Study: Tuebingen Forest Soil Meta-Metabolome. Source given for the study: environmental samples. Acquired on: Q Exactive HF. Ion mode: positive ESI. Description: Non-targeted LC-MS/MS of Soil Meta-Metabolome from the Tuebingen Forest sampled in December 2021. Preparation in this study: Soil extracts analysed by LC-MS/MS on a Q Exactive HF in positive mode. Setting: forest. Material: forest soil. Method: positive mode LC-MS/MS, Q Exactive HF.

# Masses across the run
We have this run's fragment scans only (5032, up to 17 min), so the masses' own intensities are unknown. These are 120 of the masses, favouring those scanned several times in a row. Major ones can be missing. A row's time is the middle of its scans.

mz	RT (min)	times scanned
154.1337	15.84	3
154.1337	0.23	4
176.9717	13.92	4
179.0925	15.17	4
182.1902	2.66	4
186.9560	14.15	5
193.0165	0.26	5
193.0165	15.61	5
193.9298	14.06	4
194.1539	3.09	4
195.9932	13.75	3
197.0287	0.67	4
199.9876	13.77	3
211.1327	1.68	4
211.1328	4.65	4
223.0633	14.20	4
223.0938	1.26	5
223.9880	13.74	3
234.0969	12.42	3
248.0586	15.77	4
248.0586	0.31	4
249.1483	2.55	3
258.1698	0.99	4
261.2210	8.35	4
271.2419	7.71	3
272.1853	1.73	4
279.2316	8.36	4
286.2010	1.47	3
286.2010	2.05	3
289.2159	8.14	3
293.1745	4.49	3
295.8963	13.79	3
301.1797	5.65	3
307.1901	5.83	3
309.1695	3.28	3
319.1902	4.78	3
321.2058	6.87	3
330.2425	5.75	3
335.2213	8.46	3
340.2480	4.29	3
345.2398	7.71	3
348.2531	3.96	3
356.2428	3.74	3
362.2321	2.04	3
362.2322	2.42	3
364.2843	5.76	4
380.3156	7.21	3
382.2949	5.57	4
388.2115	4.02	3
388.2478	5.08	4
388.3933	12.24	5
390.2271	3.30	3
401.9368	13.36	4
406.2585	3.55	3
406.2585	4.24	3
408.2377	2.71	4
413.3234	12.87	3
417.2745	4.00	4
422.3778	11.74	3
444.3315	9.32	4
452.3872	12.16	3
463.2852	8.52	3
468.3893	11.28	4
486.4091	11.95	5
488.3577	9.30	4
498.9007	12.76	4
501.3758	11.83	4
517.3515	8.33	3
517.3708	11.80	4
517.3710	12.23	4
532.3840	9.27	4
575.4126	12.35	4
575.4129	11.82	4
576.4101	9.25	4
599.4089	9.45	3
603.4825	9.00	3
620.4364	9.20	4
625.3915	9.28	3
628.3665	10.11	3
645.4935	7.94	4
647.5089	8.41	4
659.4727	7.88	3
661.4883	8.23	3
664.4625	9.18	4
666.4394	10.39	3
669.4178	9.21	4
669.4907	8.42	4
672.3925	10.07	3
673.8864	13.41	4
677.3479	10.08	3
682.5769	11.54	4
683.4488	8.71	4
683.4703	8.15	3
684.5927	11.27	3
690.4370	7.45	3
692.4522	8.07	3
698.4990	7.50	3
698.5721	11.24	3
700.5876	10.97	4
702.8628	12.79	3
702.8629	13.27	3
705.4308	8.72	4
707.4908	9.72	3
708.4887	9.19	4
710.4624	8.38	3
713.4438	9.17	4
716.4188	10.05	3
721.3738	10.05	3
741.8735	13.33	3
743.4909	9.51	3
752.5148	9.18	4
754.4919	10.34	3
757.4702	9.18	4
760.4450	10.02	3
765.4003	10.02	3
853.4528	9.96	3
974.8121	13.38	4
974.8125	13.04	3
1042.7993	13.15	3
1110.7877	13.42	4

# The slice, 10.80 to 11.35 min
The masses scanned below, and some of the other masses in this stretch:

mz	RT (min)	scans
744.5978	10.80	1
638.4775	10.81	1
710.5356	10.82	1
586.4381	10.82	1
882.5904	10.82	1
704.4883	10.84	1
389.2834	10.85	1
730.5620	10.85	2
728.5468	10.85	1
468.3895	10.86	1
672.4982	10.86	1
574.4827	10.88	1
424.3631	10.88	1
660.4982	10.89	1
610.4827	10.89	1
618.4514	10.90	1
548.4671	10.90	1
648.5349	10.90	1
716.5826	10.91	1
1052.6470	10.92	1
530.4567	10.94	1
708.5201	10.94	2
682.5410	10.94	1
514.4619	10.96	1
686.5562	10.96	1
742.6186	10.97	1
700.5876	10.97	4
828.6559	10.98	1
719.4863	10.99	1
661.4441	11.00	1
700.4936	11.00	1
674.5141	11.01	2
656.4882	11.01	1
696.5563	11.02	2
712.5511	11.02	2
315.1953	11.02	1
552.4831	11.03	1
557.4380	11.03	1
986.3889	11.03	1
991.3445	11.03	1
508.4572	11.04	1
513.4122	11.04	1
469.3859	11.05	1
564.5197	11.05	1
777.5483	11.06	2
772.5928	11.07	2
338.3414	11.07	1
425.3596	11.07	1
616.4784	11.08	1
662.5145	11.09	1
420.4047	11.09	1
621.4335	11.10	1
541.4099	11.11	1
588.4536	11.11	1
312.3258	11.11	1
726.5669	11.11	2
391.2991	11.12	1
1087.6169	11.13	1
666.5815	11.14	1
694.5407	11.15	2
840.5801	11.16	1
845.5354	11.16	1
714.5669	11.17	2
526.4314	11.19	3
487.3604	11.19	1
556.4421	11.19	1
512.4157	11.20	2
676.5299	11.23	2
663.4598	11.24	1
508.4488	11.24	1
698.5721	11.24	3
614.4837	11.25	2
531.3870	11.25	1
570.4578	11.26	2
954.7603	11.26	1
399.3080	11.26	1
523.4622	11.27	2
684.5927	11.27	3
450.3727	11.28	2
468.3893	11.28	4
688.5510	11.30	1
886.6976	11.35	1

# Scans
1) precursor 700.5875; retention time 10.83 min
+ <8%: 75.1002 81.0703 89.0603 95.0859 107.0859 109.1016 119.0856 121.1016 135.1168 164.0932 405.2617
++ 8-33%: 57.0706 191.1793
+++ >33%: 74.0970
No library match. No formula scored well. Small ions: 109.1016 C8H13+, 95.0859 C7H11+, 81.0703 C6H9+.

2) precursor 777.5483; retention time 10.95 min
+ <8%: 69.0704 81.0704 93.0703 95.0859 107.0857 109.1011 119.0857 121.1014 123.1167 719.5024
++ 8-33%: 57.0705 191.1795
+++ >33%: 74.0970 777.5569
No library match. No formula scored well. Small ions: 109.1011 C8H13+, 107.0857 C8H11+, 95.0859 C7H11+, 81.0704 C6H9+, 74.0970 C4H12N+.

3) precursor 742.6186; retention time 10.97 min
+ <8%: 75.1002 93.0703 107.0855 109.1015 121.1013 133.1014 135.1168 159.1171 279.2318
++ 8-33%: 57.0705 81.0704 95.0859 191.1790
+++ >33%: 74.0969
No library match. Ranked ion formulas (unconfirmed): C43H84NO8+, score 0.85. Top candidate: [M+H]+ of C43H83NO8. Under C43H84NO8+: assigned ions: 279.2318 C18H31O2+, 191.1790 C14H23+, 109.1015 C8H13+, 107.0855 C8H11+, 95.0859 C7H11+, 93.0703 C7H9+, 81.0704 C6H9+, 74.0969 C4H12N+, 57.0705 C4H9+.

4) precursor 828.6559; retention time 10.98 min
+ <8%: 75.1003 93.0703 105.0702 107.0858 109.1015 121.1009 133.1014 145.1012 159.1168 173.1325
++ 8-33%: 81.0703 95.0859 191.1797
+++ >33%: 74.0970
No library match. No formula scored well. Small ions: 109.1015 C8H13+, 107.0858 C8H11+, 95.0859 C7H11+, 93.0703 C7H9+, 81.0703 C6H9+, 74.0970 C4H12N+.

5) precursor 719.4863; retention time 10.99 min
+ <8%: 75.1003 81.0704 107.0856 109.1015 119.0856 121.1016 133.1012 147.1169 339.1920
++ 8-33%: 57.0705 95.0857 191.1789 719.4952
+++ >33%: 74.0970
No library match. No formula scored well. Small ions: 119.0856 C9H11+, 109.1015 C8H13+, 107.0856 C8H11+, 95.0857 C7H11+, 81.0704 C6H9+, 74.0970 C4H12N+.

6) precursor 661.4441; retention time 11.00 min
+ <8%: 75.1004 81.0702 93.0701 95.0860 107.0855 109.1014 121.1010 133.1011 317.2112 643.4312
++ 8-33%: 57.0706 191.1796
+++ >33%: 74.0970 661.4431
The ion is C40H62NaO6+. Another ion of the same compound would help confirm this. Much of the strong signal is not assigned to this ion.

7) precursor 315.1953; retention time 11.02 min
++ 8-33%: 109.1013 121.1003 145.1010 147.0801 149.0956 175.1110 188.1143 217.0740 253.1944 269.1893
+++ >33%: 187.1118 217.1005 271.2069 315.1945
Tentatively CC(C)c1ccc2c(c1)C(=O)CC1C(C)(C(=O)O)CCCC21C or a related isomer (C20H26O3, [M+H]+). Confidence 0.53.
Fragment ions:
109.1013 C8H13+
175.1110 C12H15O+
187.1118 C13H15O+
217.1005 C17H13+
271.2069 C19H27O+ (loss of CO2)
315.1945 C20H27O3+ precursor
Possible structures for C20H26O3 [M+H]+ (probability):
CC(C)c1ccc2c(c1)C(=O)CC1C(C)(C(=O)O)CCCC21C 0.13
CC(C)c1ccc2c(c1)C(=O)CC1C(C)(OC=O)CCCC21C 0.05
C=C(CO)c1ccc2c(c1)CCC1C(C)(C(=O)O)CCCC21C 0.05
none of these 0.77

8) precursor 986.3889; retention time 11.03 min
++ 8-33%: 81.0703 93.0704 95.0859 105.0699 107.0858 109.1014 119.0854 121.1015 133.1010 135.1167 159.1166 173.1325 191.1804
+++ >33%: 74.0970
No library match. No formula scored well. Small ions: 119.0854 C9H11+, 109.1014 C8H13+, 107.0858 C8H11+, 105.0699 C8H9+, 95.0859 C7H11+, 93.0704 C7H9+, 81.0703 C6H9+, 74.0970 C4H12N+.

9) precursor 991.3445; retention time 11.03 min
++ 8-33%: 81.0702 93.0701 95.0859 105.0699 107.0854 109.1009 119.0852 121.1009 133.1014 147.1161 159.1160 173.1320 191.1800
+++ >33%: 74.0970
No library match. No formula scored well. Small ions: 109.1009 C8H13+, 107.0854 C8H11+, 105.0699 C8H9+, 95.0859 C7H11+, 93.0701 C7H9+, 81.0702 C6H9+, 74.0970 C4H12N+.

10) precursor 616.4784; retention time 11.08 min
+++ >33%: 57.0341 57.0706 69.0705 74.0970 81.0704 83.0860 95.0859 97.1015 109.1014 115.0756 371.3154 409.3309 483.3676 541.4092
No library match. Ranked ion formulas (unconfirmed): C34H66NO8+, score 0.44. Small ions: 115.0756 C6H11O2+, 109.1014 C8H13+, 97.1015 C7H13+, 95.0859 C7H11+, 83.0860 C6H11+, 81.0704 C6H9+, 74.0970 C4H12N+.

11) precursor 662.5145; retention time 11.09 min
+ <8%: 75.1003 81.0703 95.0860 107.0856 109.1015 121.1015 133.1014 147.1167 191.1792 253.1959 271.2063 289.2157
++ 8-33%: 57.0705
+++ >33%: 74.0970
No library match. Ranked ion formulas (unconfirmed): C43H68NO4+, score 0.39. Small ions: 74.0970 C4H12N+.

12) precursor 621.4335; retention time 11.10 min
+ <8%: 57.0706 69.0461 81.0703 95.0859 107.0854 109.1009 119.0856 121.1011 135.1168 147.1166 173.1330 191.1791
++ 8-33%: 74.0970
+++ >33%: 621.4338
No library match. No formula scored well. Small ions: 119.0856 C9H11+, 109.1009 C8H13+, 107.0854 C8H11+, 95.0859 C7H11+, 81.0703 C6H9+.

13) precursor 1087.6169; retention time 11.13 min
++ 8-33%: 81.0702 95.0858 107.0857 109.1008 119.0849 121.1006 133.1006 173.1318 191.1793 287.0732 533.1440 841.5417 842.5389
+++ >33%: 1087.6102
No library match. No formula scored well. Small ions: 107.0857 C8H11+, 95.0858 C7H11+, 81.0702 C6H9+.

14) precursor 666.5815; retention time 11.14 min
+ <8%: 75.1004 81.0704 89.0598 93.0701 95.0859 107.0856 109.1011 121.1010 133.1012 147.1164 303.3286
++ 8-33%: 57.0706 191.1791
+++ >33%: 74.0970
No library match. Ranked ion formulas (unconfirmed): C44H76NO3+, score 0.75. Under C44H76NO3+: fragments: 191.1791 C14H23+, 95.0859 C7H11+, 81.0704 C6H9+, 57.0706 C4H9+.

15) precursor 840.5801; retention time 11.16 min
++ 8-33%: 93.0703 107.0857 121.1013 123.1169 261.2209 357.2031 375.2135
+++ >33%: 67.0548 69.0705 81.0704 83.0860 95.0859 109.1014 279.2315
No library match. No formula scored well. Small ions: 109.1014 C8H13+, 107.0857 C8H11+, 95.0859 C7H11+, 93.0703 C7H9+, 83.0860 C6H11+, 81.0704 C6H9+.

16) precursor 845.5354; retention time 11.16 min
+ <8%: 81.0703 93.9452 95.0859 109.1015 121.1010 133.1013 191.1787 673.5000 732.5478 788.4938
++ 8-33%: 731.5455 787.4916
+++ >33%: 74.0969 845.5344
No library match. No formula scored well. Small ions: 109.1015 C8H13+, 95.0859 C7H11+, 81.0703 C6H9+, 74.0969 C4H12N+.

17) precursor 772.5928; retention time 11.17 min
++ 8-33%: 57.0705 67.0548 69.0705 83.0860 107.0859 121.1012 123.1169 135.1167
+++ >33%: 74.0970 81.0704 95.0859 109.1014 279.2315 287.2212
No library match. No formula scored well. Small ions: 109.1014 C8H13+, 107.0859 C8H11+, 95.0859 C7H11+, 83.0860 C6H11+, 81.0704 C6H9+, 74.0970 C4H12N+.

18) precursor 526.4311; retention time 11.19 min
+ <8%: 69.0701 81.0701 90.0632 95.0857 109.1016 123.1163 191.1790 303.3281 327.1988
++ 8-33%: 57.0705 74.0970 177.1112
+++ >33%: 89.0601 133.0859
Best ion formula, uncertain: C27H60NO8+. Confidence 0.62. Likely class: Organooxygen compounds.
Fragment ions:
57.0705 C4H9+
81.0701 C6H9+
95.0857 C7H11+

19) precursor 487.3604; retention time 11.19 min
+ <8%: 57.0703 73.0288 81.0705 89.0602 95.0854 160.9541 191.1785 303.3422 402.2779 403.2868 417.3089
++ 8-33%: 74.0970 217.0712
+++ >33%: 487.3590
The ion is C25H52NaO7+. Another ion of the same compound would help confirm this.

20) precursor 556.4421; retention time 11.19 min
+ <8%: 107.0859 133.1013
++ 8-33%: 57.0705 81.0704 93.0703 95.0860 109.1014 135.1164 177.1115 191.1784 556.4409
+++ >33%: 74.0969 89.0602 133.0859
Best ion formula, uncertain: C28H62NO9+. Confidence 0.85.
Fragment ions:
57.0705 C4H9+
81.0704 C6H9+
89.0602 C4H9O2+
93.0703 C7H9+
95.0860 C7H11+
107.0859 C8H11+
109.1014 C8H13+
177.1115 C8H17O4+
556.4409 C28H62NO9+ precursor

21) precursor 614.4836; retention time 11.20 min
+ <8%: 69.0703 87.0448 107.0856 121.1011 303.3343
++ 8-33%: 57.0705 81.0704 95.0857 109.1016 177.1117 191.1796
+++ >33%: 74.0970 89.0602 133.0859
Best ion formula, uncertain: C31H68NO10+. A better scan would help confirm this. Confidence 0.74.
Fragment ions:
57.0705 C4H9+
81.0704 C6H9+
87.0448 C4H7O2+
89.0602 C4H9O2+
95.0857 C7H11+
107.0856 C8H11+
109.1016 C8H13+
177.1117 C8H17O4+
191.1796 C14H23+

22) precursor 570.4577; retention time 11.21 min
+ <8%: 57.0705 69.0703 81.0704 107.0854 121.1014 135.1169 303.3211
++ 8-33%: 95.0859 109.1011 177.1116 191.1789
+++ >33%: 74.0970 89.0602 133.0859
Best ion formula, uncertain: C29H64NO9+. Confidence 0.79. Likely class: Organooxygen compounds. A better scan would help confirm this.
Fragment ions:
57.0705 C4H9+
69.0703 C5H9+
81.0704 C6H9+
89.0602 C4H9O2+
95.0859 C7H11+
107.0854 C8H11+
109.1011 C8H13+
177.1116 C8H17O4+
191.1789 C14H23+

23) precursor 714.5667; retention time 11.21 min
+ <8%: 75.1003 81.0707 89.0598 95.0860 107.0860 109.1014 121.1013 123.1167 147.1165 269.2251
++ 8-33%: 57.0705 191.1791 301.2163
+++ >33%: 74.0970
Best ion formula, uncertain: C44H76NO6+. Confidence 0.60.
Fragment ions:
57.0705 C4H9+
81.0707 C6H9+
95.0860 C7H11+
107.0860 C8H11+
109.1014 C8H13+
191.1791 C14H23+
301.2163 C20H29O2+

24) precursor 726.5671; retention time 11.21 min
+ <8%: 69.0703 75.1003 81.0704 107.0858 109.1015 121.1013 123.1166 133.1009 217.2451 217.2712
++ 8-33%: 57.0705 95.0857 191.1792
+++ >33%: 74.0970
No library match. Ranked ion formulas (unconfirmed): C45H76NO6+, score 0.38. Small ions: 109.1015 C8H13+, 95.0857 C7H11+, 81.0704 C6H9+, 74.0970 C4H12N+.

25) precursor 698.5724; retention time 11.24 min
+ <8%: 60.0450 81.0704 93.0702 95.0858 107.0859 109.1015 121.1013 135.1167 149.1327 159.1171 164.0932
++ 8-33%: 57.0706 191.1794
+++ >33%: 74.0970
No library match. Ranked ion formulas (unconfirmed): C44H76NO5+, score 0.23. Small ions: 109.1015 C8H13+, 107.0859 C8H11+, 95.0858 C7H11+, 81.0704 C6H9+, 74.0970 C4H12N+.

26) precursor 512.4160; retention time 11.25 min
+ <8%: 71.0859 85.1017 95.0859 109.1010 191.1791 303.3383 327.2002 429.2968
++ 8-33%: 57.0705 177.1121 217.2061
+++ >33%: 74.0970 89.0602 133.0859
Best ion formula, uncertain: C26H58NO8+. Confidence 0.89. Likely class: Organooxygen compounds.
Fragment ions:
57.0705 C4H9+
71.0859 C5H11+
85.1017 C6H13+
89.0602 C4H9O2+
95.0859 C7H11+
109.1010 C8H13+
177.1121 C8H17O4+
191.1791 C14H23+

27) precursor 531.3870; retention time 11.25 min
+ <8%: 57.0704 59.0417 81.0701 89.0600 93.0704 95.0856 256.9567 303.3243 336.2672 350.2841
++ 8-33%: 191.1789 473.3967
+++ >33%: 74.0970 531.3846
The ion is C27H56NaO8+. Another ion of the same compound would help confirm this.

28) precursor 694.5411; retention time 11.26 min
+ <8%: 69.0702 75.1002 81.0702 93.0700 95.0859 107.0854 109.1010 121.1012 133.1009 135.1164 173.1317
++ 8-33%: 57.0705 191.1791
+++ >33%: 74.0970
Best ion formula, uncertain: C44H72NO5+. Confidence 0.53.
Fragment ions:
57.0705 C4H9+
69.0702 C5H9+
74.0970 C4H12N+
81.0702 C6H9+
95.0859 C7H11+
107.0854 C8H11+
109.1010 C8H13+
191.1791 C14H23+

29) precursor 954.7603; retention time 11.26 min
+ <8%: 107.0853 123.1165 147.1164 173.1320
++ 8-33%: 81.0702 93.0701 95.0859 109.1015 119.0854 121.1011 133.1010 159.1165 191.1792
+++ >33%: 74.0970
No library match. No formula scored well. Small ions: 119.0854 C9H11+, 109.1015 C8H13+, 107.0853 C8H11+, 95.0859 C7H11+, 93.0701 C7H9+, 81.0702 C6H9+, 74.0970 C4H12N+.

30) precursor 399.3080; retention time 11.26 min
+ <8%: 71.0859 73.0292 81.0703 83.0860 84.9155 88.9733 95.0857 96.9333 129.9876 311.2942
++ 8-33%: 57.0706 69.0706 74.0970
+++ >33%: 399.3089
Likely formula C21H44O5 ([M+Na]+, ion C21H44NaO5+). Confidence 0.81. Likely class: Organooxygen compounds. Another ion of the same compound would help confirm this.
Fragment ions:
57.0706 C4H9+
69.0706 C5H9+
71.0859 C5H11+
73.0292 C3H5O2+
81.0703 C6H9+
83.0860 C6H11+
95.0857 C7H11+
311.2942 C20H39O2+
399.3089 C21H44NaO5+ precursor

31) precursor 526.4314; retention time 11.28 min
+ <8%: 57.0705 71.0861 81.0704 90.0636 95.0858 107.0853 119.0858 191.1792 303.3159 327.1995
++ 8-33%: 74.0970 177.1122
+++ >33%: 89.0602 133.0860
Best ion formula, uncertain: C27H60NO8+. Confidence 0.62. Likely class: Organooxygen compounds.
Fragment ions:
57.0705 C4H9+
95.0858 C7H11+

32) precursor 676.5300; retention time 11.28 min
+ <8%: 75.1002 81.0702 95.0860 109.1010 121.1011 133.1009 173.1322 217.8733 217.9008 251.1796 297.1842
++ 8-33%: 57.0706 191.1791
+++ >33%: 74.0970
Best ion formula, uncertain: C44H70NO4+. Confidence 0.53.
Fragment ions:
57.0706 C4H9+
95.0860 C7H11+
191.1791 C14H23+
251.1796 C19H23+

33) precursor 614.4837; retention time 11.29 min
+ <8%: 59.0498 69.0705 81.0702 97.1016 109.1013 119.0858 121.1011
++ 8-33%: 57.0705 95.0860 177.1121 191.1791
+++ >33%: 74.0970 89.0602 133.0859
Best ion formula, uncertain: C31H68NO10+. A better scan would help confirm this. Confidence 0.73.
Fragment ions:
57.0705 C4H9+
59.0498 C3H7O+
69.0705 C5H9+
81.0702 C6H9+
89.0602 C4H9O2+
95.0860 C7H11+
97.1016 C7H13+
109.1013 C8H13+
119.0858 C9H11+
177.1121 C8H17O4+
191.1791 C14H23+

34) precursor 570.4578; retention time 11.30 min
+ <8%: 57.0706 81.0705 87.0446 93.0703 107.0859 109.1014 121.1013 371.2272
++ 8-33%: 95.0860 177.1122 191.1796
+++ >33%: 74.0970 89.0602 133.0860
Best ion formula, uncertain: C29H64NO9+. Confidence 0.83. Likely class: Organooxygen compounds.
Fragment ions:
57.0706 C4H9+
81.0705 C6H9+
89.0602 C4H9O2+
93.0703 C7H9+
95.0860 C7H11+
107.0859 C8H11+
109.1014 C8H13+
177.1122 C8H17O4+
191.1796 C14H23+

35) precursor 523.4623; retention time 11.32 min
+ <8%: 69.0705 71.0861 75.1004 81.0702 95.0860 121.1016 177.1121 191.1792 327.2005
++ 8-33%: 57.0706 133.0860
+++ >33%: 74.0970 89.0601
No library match. No formula scored well. Small ions: 89.0601 C4H9O2+. Commonly read as 89.0601 (polyethylene glycol unit), though other structures fit.

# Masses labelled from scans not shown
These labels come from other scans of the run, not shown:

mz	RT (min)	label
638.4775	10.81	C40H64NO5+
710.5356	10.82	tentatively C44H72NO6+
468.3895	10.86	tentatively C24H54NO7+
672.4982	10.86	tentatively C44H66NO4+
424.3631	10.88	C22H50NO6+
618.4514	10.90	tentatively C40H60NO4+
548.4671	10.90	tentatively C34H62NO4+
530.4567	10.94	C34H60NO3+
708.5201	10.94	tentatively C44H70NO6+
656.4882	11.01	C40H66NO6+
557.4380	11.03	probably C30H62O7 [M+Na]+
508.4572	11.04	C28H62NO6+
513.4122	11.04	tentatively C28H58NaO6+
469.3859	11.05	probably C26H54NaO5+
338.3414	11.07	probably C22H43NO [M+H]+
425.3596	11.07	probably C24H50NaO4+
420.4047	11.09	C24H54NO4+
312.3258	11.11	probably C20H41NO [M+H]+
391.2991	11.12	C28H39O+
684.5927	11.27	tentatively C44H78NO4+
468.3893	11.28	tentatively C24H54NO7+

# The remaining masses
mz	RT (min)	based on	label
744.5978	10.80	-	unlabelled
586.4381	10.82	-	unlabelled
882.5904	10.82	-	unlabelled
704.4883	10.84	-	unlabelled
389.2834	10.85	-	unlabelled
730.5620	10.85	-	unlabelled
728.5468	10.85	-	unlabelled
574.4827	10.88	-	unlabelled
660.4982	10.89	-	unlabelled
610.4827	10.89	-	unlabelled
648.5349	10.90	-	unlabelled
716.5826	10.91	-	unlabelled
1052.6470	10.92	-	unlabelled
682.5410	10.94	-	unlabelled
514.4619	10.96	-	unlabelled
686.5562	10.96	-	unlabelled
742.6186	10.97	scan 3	unlabelled
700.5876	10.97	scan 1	unlabelled
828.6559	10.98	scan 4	unlabelled
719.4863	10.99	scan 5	unlabelled
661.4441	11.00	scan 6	probably C40H62NaO6+ (the spectrum may be mixed)
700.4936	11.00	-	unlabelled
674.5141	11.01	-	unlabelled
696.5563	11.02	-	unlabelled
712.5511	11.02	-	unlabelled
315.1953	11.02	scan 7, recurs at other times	tentatively CC(C)c1ccc2c(c1)C(=O)CC1C(C)(C(=O)O)CCCC21C or an isomer, C20H26O3 [M+H]+ (perhaps background, or a peak's tail)
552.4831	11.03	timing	probably [M+NH4]+ of the molecule that gives 557.4380 (C30H62O7)
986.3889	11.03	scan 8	unlabelled
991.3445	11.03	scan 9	unlabelled
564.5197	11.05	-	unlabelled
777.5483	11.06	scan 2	unlabelled
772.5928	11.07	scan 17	unlabelled
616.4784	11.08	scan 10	unlabelled
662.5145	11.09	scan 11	unlabelled
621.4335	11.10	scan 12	unlabelled
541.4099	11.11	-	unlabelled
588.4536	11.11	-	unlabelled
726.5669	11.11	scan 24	unlabelled
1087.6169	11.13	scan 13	unlabelled
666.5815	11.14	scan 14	unlabelled
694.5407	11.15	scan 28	tentatively C44H72NO5+
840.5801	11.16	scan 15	unlabelled
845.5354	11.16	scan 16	unlabelled
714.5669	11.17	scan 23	tentatively C44H76NO6+
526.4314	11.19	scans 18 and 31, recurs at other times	tentatively C27H60NO8+ (perhaps background, or a peak's tail)
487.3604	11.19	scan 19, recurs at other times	probably C25H52NaO7+ (perhaps background, or a peak's tail)
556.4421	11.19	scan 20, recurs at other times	tentatively C28H62NO9+ (perhaps background, or a peak's tail)
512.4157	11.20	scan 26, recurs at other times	tentatively C26H58NO8+ (perhaps background, or a peak's tail)
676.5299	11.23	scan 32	tentatively C44H70NO4+
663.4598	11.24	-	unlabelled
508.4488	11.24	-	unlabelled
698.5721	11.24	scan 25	unlabelled
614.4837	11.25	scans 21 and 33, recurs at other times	tentatively C31H68NO10+ (perhaps background, or a peak's tail)
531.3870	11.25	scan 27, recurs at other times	probably C27H56NaO8+ (perhaps background, or a peak's tail)
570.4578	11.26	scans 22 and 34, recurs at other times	tentatively C29H64NO9+ (perhaps background, or a peak's tail)
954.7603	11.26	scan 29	unlabelled
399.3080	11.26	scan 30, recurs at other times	probably C21H44O5 [M+Na]+ (perhaps background, or a peak's tail)
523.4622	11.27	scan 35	unlabelled
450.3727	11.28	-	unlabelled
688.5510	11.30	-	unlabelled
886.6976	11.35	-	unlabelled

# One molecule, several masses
- At 11.03 min, 2 masses probably come from one molecule, C30H62O7: 557.4380 [M+Na]+ and 552.4831 [M+NH4]+.